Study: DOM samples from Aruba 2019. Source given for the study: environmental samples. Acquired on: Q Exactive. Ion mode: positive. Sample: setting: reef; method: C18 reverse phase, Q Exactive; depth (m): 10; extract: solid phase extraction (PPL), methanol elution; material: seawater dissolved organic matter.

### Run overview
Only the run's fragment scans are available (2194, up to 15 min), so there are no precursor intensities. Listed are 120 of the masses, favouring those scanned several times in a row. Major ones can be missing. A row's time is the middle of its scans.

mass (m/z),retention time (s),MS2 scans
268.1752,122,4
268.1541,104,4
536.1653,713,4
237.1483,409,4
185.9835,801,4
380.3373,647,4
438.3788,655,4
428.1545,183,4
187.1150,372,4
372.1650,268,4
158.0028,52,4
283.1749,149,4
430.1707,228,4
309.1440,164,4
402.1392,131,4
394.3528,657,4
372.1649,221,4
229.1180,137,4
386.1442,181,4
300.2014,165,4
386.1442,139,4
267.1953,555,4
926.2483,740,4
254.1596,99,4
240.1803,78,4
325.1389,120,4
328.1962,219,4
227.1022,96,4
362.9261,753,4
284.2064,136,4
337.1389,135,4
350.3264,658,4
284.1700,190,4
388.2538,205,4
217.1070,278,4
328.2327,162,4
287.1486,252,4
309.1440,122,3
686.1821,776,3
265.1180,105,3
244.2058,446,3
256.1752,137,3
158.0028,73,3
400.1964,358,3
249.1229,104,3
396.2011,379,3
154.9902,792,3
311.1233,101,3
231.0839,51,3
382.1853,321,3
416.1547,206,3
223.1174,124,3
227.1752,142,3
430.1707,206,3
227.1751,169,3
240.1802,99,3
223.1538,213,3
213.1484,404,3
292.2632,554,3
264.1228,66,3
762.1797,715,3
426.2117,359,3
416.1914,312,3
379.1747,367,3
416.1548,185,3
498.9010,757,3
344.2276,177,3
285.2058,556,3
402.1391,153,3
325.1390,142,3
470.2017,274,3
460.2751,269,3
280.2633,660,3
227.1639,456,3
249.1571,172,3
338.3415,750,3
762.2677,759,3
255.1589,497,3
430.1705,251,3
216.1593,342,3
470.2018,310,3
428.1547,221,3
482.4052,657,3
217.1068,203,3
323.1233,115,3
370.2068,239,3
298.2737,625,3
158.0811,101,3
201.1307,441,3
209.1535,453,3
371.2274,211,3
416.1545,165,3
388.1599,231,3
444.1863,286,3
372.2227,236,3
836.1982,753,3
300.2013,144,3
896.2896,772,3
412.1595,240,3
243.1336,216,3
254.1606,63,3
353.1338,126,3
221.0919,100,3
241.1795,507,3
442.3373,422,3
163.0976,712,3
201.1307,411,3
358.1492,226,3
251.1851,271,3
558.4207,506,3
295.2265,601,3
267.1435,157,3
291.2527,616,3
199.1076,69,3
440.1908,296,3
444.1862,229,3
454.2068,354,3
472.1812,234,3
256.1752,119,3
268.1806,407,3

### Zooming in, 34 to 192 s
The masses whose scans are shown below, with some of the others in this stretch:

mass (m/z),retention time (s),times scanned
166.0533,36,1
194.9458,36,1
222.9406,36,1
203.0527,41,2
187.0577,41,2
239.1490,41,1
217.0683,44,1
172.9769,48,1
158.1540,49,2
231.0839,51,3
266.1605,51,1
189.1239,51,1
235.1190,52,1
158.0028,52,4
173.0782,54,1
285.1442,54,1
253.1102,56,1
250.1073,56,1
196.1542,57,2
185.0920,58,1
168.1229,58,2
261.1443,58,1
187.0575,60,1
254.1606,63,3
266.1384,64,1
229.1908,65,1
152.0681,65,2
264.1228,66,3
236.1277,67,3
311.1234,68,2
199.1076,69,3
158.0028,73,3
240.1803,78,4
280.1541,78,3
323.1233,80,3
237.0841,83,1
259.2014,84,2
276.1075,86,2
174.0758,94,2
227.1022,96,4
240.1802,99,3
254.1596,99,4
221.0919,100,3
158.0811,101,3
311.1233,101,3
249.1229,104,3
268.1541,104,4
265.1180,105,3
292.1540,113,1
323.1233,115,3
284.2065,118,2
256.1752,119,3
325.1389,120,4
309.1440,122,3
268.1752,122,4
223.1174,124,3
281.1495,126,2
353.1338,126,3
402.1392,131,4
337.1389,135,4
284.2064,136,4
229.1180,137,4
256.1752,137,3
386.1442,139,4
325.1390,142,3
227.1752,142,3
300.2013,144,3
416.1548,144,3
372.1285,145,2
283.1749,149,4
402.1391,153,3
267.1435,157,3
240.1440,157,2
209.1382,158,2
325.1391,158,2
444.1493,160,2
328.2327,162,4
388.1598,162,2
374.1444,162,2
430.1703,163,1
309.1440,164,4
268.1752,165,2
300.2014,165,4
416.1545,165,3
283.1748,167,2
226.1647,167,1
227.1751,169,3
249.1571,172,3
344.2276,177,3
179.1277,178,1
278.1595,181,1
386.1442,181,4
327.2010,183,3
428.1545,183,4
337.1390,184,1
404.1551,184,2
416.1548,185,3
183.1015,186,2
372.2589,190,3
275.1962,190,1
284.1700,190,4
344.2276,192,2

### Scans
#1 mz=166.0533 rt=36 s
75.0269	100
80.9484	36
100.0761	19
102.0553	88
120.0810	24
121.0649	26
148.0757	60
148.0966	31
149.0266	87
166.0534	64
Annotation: Tentatively Methionine sulfoxide, C[S+]([O-])CCC(N)C(=O)O (C5H11NO3S, [M+H]+). This spectrum alone may not be enough to confirm it. (p = 0.61).
Peak assignments:
  166.0534 = C5H12NO3S+ (precursor)
  149.0266 = C5H9O3S+ loss of NH3
  102.0553 = C4H8NO2+ loss of CH4OS
  100.0761 = C5H10NO+ loss of H2O2S
  75.0269 = C3H7S+ loss of C2H5NO3
Possible structures for C5H11NO3S [M+H]+ (probability):
  Methionine sulfoxide, C[S+]([O-])CCC(N)C(=O)O 0.61
  not listed 0.39

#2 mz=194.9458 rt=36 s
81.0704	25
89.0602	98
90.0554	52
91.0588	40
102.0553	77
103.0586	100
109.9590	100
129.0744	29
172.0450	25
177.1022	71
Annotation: No formula scored well. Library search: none.

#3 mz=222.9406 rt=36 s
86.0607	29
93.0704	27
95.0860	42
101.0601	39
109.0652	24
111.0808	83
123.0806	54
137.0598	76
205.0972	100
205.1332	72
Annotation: No formula scored well. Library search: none.

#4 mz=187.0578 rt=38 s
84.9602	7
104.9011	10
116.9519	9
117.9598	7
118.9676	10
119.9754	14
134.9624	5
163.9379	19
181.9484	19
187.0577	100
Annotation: Ion formula probably C6H12NaO5+. This spectrum alone may not be enough to confirm it.

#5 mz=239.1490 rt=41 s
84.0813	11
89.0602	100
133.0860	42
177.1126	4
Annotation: Fragments with one fitting formula: 133.0860 C6H13O3+, 89.0602 C4H9O2+, 84.0813 C5H10N+. No formula scored well. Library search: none.

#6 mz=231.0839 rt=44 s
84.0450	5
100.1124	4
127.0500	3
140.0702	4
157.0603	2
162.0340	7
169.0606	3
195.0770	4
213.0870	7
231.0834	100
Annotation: Fragments with one fitting formula: 169.0606 C7H9N2O3+, 127.0500 C5H7N2O2+, 84.0450 C4H6NO+. No formula scored well. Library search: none.

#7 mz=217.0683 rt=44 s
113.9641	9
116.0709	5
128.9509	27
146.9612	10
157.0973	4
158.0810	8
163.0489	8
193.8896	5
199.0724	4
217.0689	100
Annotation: Ion formula probably C7H14NaO6+. A better scan would help confirm this.

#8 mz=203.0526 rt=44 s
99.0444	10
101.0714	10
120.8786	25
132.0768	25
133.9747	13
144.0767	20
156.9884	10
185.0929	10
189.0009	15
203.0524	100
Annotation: No formula scored well. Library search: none.

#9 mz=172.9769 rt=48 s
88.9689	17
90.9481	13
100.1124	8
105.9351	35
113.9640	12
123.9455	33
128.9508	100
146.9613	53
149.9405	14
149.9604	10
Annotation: Reads as inorganic or metal-containing ion. (p = 0.80)

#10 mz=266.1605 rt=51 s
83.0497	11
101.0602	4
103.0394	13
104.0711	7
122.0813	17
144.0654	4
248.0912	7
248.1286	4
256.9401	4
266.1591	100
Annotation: Fragments with one fitting formula: 122.0813 C4H12NO3+, 104.0711 C4H10NO2+, 103.0394 C4H7O3+, 101.0602 C5H9O2+. No formula scored well. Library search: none.

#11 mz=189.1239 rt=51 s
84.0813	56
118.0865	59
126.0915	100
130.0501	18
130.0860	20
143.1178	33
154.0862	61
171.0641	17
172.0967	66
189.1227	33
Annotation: Likely formula C8H16N2O3 ([M+H]+, ion C8H17N2O3+). (p = 0.82).
Peak assignments:
  189.1227 = C8H17N2O3+ (precursor)
  172.0967 = C8H14NO3+ loss of NH3
  154.0862 = C8H12NO2+ loss of H2O + NH3
  143.1178 = C7H15N2O+ loss of CH2O2
  130.0860 = C6H12NO2+ loss of C2H5NO
  130.0501 = C5H8NO3+ loss of C3H9N
  126.0915 = C7H12NO+ loss of CH5NO2
  118.0865 = C5H12NO2+ loss of C3H5NO
  84.0813 = C5H10N+ loss of C3H7NO3

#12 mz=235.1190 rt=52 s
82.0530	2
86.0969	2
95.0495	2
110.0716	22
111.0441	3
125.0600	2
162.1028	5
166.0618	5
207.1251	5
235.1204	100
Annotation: Tentatively Cyclo(his-pro), O=C1C(Cc2cnc[nH]2)N=C(O)C2CCCN12 (C11H14N4O2, [M+H]+). (p = 0.61). Likely class: Carboxylic acids and derivatives.
Peak assignments:
  235.1204 = C11H15N4O2+ (precursor)
  207.1251 = C10H15N4O+ loss of CO
  166.0618 = C7H8N3O2+ loss of C4H7N
  162.1028 = C9H12N3+ loss of C2H3NO2
  125.0600 = C7H9O2+ loss of C4H6N4
  111.0441 = C6H7O2+ loss of C5H8N4
  110.0716 = C5H8N3+ loss of C6H7NO2
  95.0495 = C6H7O+ loss of C5H8N4O
  86.0969 = C5H12N+ loss of C6H3N3O2
Possible structures for C11H14N4O2 [M+H]+ (probability):
  Cyclo(his-pro), O=C1C(Cc2cnc[nH]2)N=C(O)C2CCCN12 0.61
  not listed 0.39

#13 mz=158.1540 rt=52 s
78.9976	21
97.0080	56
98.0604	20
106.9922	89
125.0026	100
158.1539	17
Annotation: Ion formula probably C9H20NO+. A better scan would help confirm this. Some main peaks are unassigned, so the spectrum may be mixed.

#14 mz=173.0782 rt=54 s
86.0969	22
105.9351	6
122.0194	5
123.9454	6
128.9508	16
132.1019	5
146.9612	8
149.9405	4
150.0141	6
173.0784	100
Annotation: No formula scored well. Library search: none.

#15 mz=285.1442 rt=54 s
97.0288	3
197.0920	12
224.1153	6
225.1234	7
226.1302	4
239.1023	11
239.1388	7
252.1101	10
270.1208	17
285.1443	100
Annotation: Likely Palythene, CC=CNC1=C(OC)C(=NCC(=O)O)CC(O)(CO)C1 (C13H20N2O5, [M+H]+). (p = 0.75).
Peak assignments:
  285.1443 = C13H21N2O5+ (precursor)
  270.1208 = C12H18N2O5+•
  252.1101 = C12H16N2O4+•
  239.1388 = C12H19N2O3+ loss of CH2O2
  239.1023 = C11H15N2O4+ loss of C2H6O
  225.1234 = C11H17N2O3+ loss of C2H4O2
  224.1153 = C11H16N2O3+•
  197.0920 = C9H13N2O3+ loss of C4H8O2
  97.0288 = C5H5O2+ loss of C8H16N2O3
Possible structures for C13H20N2O5 [M+H]+ (probability):
  Palythene, CC=CNC1=C(OC)C(=NCC(=O)O)CC(O)(CO)C1 0.75
  not listed 0.25

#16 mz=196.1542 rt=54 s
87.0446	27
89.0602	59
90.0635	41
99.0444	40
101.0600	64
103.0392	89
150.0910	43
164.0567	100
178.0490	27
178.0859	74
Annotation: Ion formula probably C8H22NO4+. This spectrum alone may not be enough to confirm it.

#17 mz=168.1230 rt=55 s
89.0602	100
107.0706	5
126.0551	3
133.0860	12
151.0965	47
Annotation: Likely Triethylene glycol, OCCOCCOCCO (C6H14O4, [M+NH4]+). (p = 0.81). Likely class: Organooxygen compounds.
Peak assignments:
  151.0965 = C6H15O4+ loss of NH3
  133.0860 = C6H13O3+ loss of H2O + NH3
  107.0706 = C4H11O3+ loss of C2H7NO
  89.0602 = C4H9O2+
Possible structures for C6H14O4 [M+NH4]+ (probability):
  Triethylene glycol, OCCOCCOCCO 0.81
  not listed 0.19

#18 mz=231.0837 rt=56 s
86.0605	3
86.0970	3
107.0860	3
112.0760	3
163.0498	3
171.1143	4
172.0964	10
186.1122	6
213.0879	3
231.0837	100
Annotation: Fragments with one fitting formula: 112.0760 C6H10NO+, 107.0860 C8H11+, 86.0605 C4H8NO+. No formula scored well. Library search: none.

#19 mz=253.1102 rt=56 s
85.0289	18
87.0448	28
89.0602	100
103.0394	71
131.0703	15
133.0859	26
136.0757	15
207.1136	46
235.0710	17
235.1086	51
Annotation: Fragments with one fitting formula: 136.0757 C8H10NO+, 133.0859 C6H13O3+, 131.0703 C6H11O3+, 103.0394 C4H7O3+, 89.0602 C4H9O2+. No formula scored well. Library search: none.

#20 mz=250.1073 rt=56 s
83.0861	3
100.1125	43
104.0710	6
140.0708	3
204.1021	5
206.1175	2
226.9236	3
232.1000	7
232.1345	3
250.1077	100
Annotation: Ion formula C13H16NO4+; adduct and structure open.

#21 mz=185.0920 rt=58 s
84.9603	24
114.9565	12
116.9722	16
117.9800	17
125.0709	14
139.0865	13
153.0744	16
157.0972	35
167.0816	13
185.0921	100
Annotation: Ion formula C8H13N2O3+; adduct and structure open. A better scan would help confirm this.

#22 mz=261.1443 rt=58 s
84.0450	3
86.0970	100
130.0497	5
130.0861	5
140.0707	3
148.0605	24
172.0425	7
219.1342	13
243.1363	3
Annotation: [M+H]+ of C11H20N2O5; a weak lead is Isoleucylglutamate, CCC(C)C(N)C(=O)NC(CCC(=O)O)C(=O)O or something close to it. (p = 0.51). Likely class: Carboxylic acids and derivatives.
Peak assignments:
  219.1342 = C9H19N2O4+ loss of C2H2O
  148.0605 = C5H10NO4+ loss of C6H11NO
  130.0861 = C6H12NO2+ loss of C5H9NO3
  130.0497 = C5H8NO3+ loss of C6H13NO2
  86.0970 = C5H12N+ loss of C6H9NO5

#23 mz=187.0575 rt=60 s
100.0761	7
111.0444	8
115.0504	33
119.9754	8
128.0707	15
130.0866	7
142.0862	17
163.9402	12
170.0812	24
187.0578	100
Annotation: Ion formula probably C6H12NaO5+. This spectrum alone may not be enough to confirm it.

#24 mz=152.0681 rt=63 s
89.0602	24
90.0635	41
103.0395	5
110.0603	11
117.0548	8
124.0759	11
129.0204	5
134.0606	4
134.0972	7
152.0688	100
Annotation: Fragments with one fitting formula: 110.0603 C6H8NO+, 89.0602 C4H9O2+. No formula scored well. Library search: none.

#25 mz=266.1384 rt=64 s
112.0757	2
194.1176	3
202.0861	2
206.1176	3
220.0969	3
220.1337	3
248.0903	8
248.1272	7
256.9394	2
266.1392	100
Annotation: Ion formula C14H20NO4+; adduct and structure open. (p = 1.00).
Peak assignments:
  266.1392 = C14H20NO4+ (precursor)
  220.1337 = C13H18NO2+ loss of CH2O2
  220.0969 = C12H14NO3+ loss of C2H6O
  206.1176 = C12H16NO2+ loss of C2H4O2
  202.0861 = C12H12NO2+
  194.1176 = C11H16NO2+ loss of C3H4O2
  112.0757 = C6H10NO+ loss of C8H10O3

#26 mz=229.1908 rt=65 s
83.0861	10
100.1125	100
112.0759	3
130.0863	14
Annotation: Likely formula C12H24N2O2 ([M+H]+, ion C12H25N2O2+). (p = 0.78).
Peak assignments:
  130.0863 = C6H12NO2+ loss of C6H13N
  100.1125 = C6H14N+ loss of C6H11NO2
  83.0861 = C6H11+ loss of C6H14N2O2

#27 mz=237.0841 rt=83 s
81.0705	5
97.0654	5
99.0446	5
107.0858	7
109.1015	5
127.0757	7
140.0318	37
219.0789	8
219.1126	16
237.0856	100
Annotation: Fragments with one fitting formula: 127.0757 C7H11O2+, 99.0446 C5H7O2+, 97.0654 C6H9O+. No formula scored well. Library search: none.

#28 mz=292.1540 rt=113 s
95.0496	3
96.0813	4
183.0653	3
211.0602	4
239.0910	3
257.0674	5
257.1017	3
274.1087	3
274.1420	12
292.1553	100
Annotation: Likely formula C16H21NO4 ([M+H]+, ion C16H22NO4+).

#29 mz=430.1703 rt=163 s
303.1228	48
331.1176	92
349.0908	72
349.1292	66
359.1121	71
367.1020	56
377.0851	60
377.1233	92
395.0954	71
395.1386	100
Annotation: Likely formula C19H24O10 ([M+NH4]+, ion C19H28NO10+). (p = 0.97).
Peak assignments:
  377.1233 = C19H21O8+ loss of 2 H2O + NH3
  367.1020 = C17H19O9+
  359.1121 = C19H19O7+
  349.1292 = C18H21O7+
  331.1176 = C18H19O6+
  303.1228 = C17H19O5+

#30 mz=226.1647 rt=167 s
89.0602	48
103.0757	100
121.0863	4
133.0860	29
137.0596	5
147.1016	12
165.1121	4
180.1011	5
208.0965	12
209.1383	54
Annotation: Likely COCCOCCOCCOCCO (C9H20O5, [M+NH4]+). (p = 0.70). Likely class: Organooxygen compounds.
Peak assignments:
  209.1383 = C9H21O5+ loss of NH3
  165.1121 = C7H17O4+ loss of C2H7NO
  147.1016 = C7H15O3+
  133.0860 = C6H13O3+
  103.0757 = C5H11O2+
  89.0602 = C4H9O2+
Possible structures for C9H20O5 [M+NH4]+ (probability):
  COCCOCCOCCOCCO 0.70
  not listed 0.30

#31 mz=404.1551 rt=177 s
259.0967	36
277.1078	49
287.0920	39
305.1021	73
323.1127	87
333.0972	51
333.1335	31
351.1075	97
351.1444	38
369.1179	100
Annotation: Mass differences fit H2O + NH3 to 369.1179. Tentative formulas, best first: C17H26NO10+, score 0.64. Assuming C17H26NO10+: peaks explained: 369.1179 C17H21O9+, 351.1075 C17H19O8+, 333.0972 C17H17O7+, 323.1127 C16H19O7+, 305.1021 C16H17O6+, 287.0920 C16H15O5+, 277.1078 C15H17O5+, 259.0967 C15H15O4+. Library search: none.

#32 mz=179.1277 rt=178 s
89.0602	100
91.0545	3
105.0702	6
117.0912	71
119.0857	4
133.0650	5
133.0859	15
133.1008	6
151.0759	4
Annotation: [M+H]+ of C8H18O4; a weak lead is 2-[2-(2-Ethoxyethoxy)ethoxy]ethanol, CCOCCOCCOCCO or something close to it. (p = 0.56). Likely class: Organooxygen compounds.
Peak assignments:
  133.0859 = C6H13O3+ loss of C2H6O
  117.0912 = C6H13O2+ loss of C2H6O2
  89.0602 = C4H9O2+ loss of C4H10O2
Possible structures for C8H18O4 [M+H]+ (probability):
  2-[2-(2-Ethoxyethoxy)ethoxy]ethanol, CCOCCOCCOCCO 0.28
  not listed 0.72

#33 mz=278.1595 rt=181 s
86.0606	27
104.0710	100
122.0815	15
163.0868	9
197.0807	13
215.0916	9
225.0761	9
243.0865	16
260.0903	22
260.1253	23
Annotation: Ion formula probably C12H24NO6+. (p = 0.56).
Peak assignments:
  215.0916 = C10H15O5+
  197.0807 = C10H13O4+
  122.0815 = C4H12NO3+ loss of C8H12O3
  104.0710 = C4H10NO2+ loss of C8H14O4
  86.0606 = C4H8NO+ loss of C8H16O5

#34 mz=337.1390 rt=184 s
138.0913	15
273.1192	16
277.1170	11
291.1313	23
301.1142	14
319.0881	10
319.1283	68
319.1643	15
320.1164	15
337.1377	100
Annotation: Mass differences fit H2O to 319.1283. Fragments with one fitting formula: 138.0913 C8H12NO+. No formula scored well. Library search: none.

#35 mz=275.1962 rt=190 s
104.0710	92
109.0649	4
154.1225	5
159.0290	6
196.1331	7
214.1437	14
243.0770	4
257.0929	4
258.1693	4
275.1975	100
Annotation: [M+H]+ of C13H26N2O4; a weak lead is Adelmidrol, O=C(CCCCCCCC(=O)NCCO)NCCO or something close to it. A better scan would help confirm this. (p = 0.70).
Peak assignments:
  275.1975 = C13H27N2O4+ (precursor)
  214.1437 = C11H20NO3+ loss of C2H7NO
  196.1331 = C11H18NO2+
  154.1225 = C9H16NO+ loss of C4H11NO3
  109.0649 = C7H9O+
  104.0710 = C4H10NO2+ loss of C9H17NO2
Possible structures for C13H26N2O4 [M+H]+ (probability):
  Adelmidrol, O=C(CCCCCCCC(=O)NCCO)NCCO 0.19
  O=C(O)CCCCCCCC(=O)NCCNCCO (in silico) 0.05
  not listed 0.76

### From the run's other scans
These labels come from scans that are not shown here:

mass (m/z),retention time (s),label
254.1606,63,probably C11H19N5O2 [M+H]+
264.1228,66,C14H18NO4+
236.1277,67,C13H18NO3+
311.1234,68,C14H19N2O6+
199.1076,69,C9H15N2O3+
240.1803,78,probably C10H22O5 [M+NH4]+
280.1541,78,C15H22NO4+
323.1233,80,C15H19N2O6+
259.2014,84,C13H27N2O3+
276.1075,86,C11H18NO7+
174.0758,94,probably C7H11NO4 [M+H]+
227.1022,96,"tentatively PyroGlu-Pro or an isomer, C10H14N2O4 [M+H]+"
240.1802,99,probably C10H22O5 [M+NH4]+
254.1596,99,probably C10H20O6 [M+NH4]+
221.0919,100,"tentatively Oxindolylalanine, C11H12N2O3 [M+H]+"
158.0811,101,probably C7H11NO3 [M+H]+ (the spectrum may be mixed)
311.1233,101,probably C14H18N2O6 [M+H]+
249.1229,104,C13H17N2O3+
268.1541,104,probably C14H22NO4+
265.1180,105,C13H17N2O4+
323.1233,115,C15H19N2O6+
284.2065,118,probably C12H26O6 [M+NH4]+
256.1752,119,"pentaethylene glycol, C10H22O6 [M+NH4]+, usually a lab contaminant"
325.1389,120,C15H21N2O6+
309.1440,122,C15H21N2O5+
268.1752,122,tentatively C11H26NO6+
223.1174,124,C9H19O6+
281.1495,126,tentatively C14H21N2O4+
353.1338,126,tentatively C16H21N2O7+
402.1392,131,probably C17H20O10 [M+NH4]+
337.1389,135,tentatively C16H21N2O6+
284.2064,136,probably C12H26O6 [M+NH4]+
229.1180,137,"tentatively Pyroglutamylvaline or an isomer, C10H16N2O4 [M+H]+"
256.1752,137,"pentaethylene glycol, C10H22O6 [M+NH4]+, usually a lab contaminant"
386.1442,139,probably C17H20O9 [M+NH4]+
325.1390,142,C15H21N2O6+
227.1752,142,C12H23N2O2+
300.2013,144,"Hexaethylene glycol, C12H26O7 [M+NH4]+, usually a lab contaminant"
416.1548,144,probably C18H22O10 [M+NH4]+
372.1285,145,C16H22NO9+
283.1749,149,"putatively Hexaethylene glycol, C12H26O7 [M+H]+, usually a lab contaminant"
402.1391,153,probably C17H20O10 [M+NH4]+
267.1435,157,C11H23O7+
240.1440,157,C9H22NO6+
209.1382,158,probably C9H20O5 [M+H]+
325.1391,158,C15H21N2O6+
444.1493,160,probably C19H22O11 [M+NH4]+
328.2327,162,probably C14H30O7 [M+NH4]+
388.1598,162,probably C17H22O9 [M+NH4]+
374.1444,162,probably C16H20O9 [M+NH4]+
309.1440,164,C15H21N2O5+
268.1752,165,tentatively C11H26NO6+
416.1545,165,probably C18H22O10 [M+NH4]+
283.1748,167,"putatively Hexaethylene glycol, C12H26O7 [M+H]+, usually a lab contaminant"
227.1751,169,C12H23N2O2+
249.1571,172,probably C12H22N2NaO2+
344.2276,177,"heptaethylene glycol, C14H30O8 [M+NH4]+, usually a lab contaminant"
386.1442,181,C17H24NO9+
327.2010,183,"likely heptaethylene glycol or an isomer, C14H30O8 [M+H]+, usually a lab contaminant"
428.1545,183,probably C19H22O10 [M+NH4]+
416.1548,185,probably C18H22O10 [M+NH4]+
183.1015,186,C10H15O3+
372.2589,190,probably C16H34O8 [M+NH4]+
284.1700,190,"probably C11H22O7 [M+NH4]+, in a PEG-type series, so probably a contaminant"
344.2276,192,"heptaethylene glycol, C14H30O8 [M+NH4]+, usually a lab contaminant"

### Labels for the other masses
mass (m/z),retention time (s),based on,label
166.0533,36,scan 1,"tentatively Methionine sulfoxide, C5H11NO3S [M+H]+"
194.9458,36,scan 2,no label
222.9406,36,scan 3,no label
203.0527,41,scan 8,no label
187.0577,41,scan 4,tentatively C6H12NaO5+
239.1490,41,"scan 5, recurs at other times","no label (perhaps background, or a peak's tail)"
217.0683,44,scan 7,tentatively C7H14NaO6+
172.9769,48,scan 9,probably an inorganic or metal-containing ion
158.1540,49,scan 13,tentatively C9H20NO+ (the spectrum may be mixed)
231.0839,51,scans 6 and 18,no label
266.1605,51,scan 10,no label
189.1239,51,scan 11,probably C8H16N2O3 [M+H]+
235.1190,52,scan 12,"tentatively Cyclo(his-pro), C11H14N4O2 [M+H]+"
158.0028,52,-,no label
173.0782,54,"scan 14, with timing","probably [M+Na]+ of the molecule that gives 168.1229 (likely Triethylene glycol), usually a lab contaminant"
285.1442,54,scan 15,"likely Palythene, C13H20N2O5 [M+H]+"
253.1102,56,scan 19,no label
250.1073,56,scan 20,probably C13H16NO4+
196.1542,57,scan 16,tentatively C8H22NO4+
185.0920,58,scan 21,probably C8H13N2O3+
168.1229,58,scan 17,"likely Triethylene glycol, C6H14O4 [M+NH4]+, usually a lab contaminant"
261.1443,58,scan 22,"tentatively Isoleucylglutamate or an isomer, C11H20N2O5 [M+H]+"
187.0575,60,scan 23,tentatively C6H12NaO5+
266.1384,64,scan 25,C14H20NO4+
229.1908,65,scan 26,probably C12H24N2O2 [M+H]+
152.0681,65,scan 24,no label
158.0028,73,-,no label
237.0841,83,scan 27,no label
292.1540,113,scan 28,probably C16H21NO4 [M+H]+
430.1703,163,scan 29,probably C19H24O10 [M+NH4]+
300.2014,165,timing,"probably [M+NH4]+ of the molecule that gives 283.1748 (putatively Hexaethylene glycol), usually a lab contaminant"
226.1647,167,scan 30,"likely COCCOCCOCCOCCO, C9H20O5 [M+NH4]+, usually a lab contaminant"
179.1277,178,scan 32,"tentatively 2-[2-(2-Ethoxyethoxy)ethoxy]ethanol or an isomer, C8H18O4 [M+H]+, usually a lab contaminant"
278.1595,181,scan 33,tentatively C12H24NO6+
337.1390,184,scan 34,no label
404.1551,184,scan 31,no label
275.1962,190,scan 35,"tentatively Adelmidrol or an isomer, C13H26N2O4 [M+H]+, usually a lab contaminant"

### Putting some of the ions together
- At 58 s, 2 masses probably come from one molecule, likely Triethylene glycol (C6H14O4), usually a lab contaminant: 168.1229 [M+NH4]+ and 173.0782 [M+Na]+.
- At 167 s, 2 masses probably come from one molecule, putatively Hexaethylene glycol (C12H26O7), usually a lab contaminant: 283.1748 [M+H]+ and 300.2014 [M+NH4]+.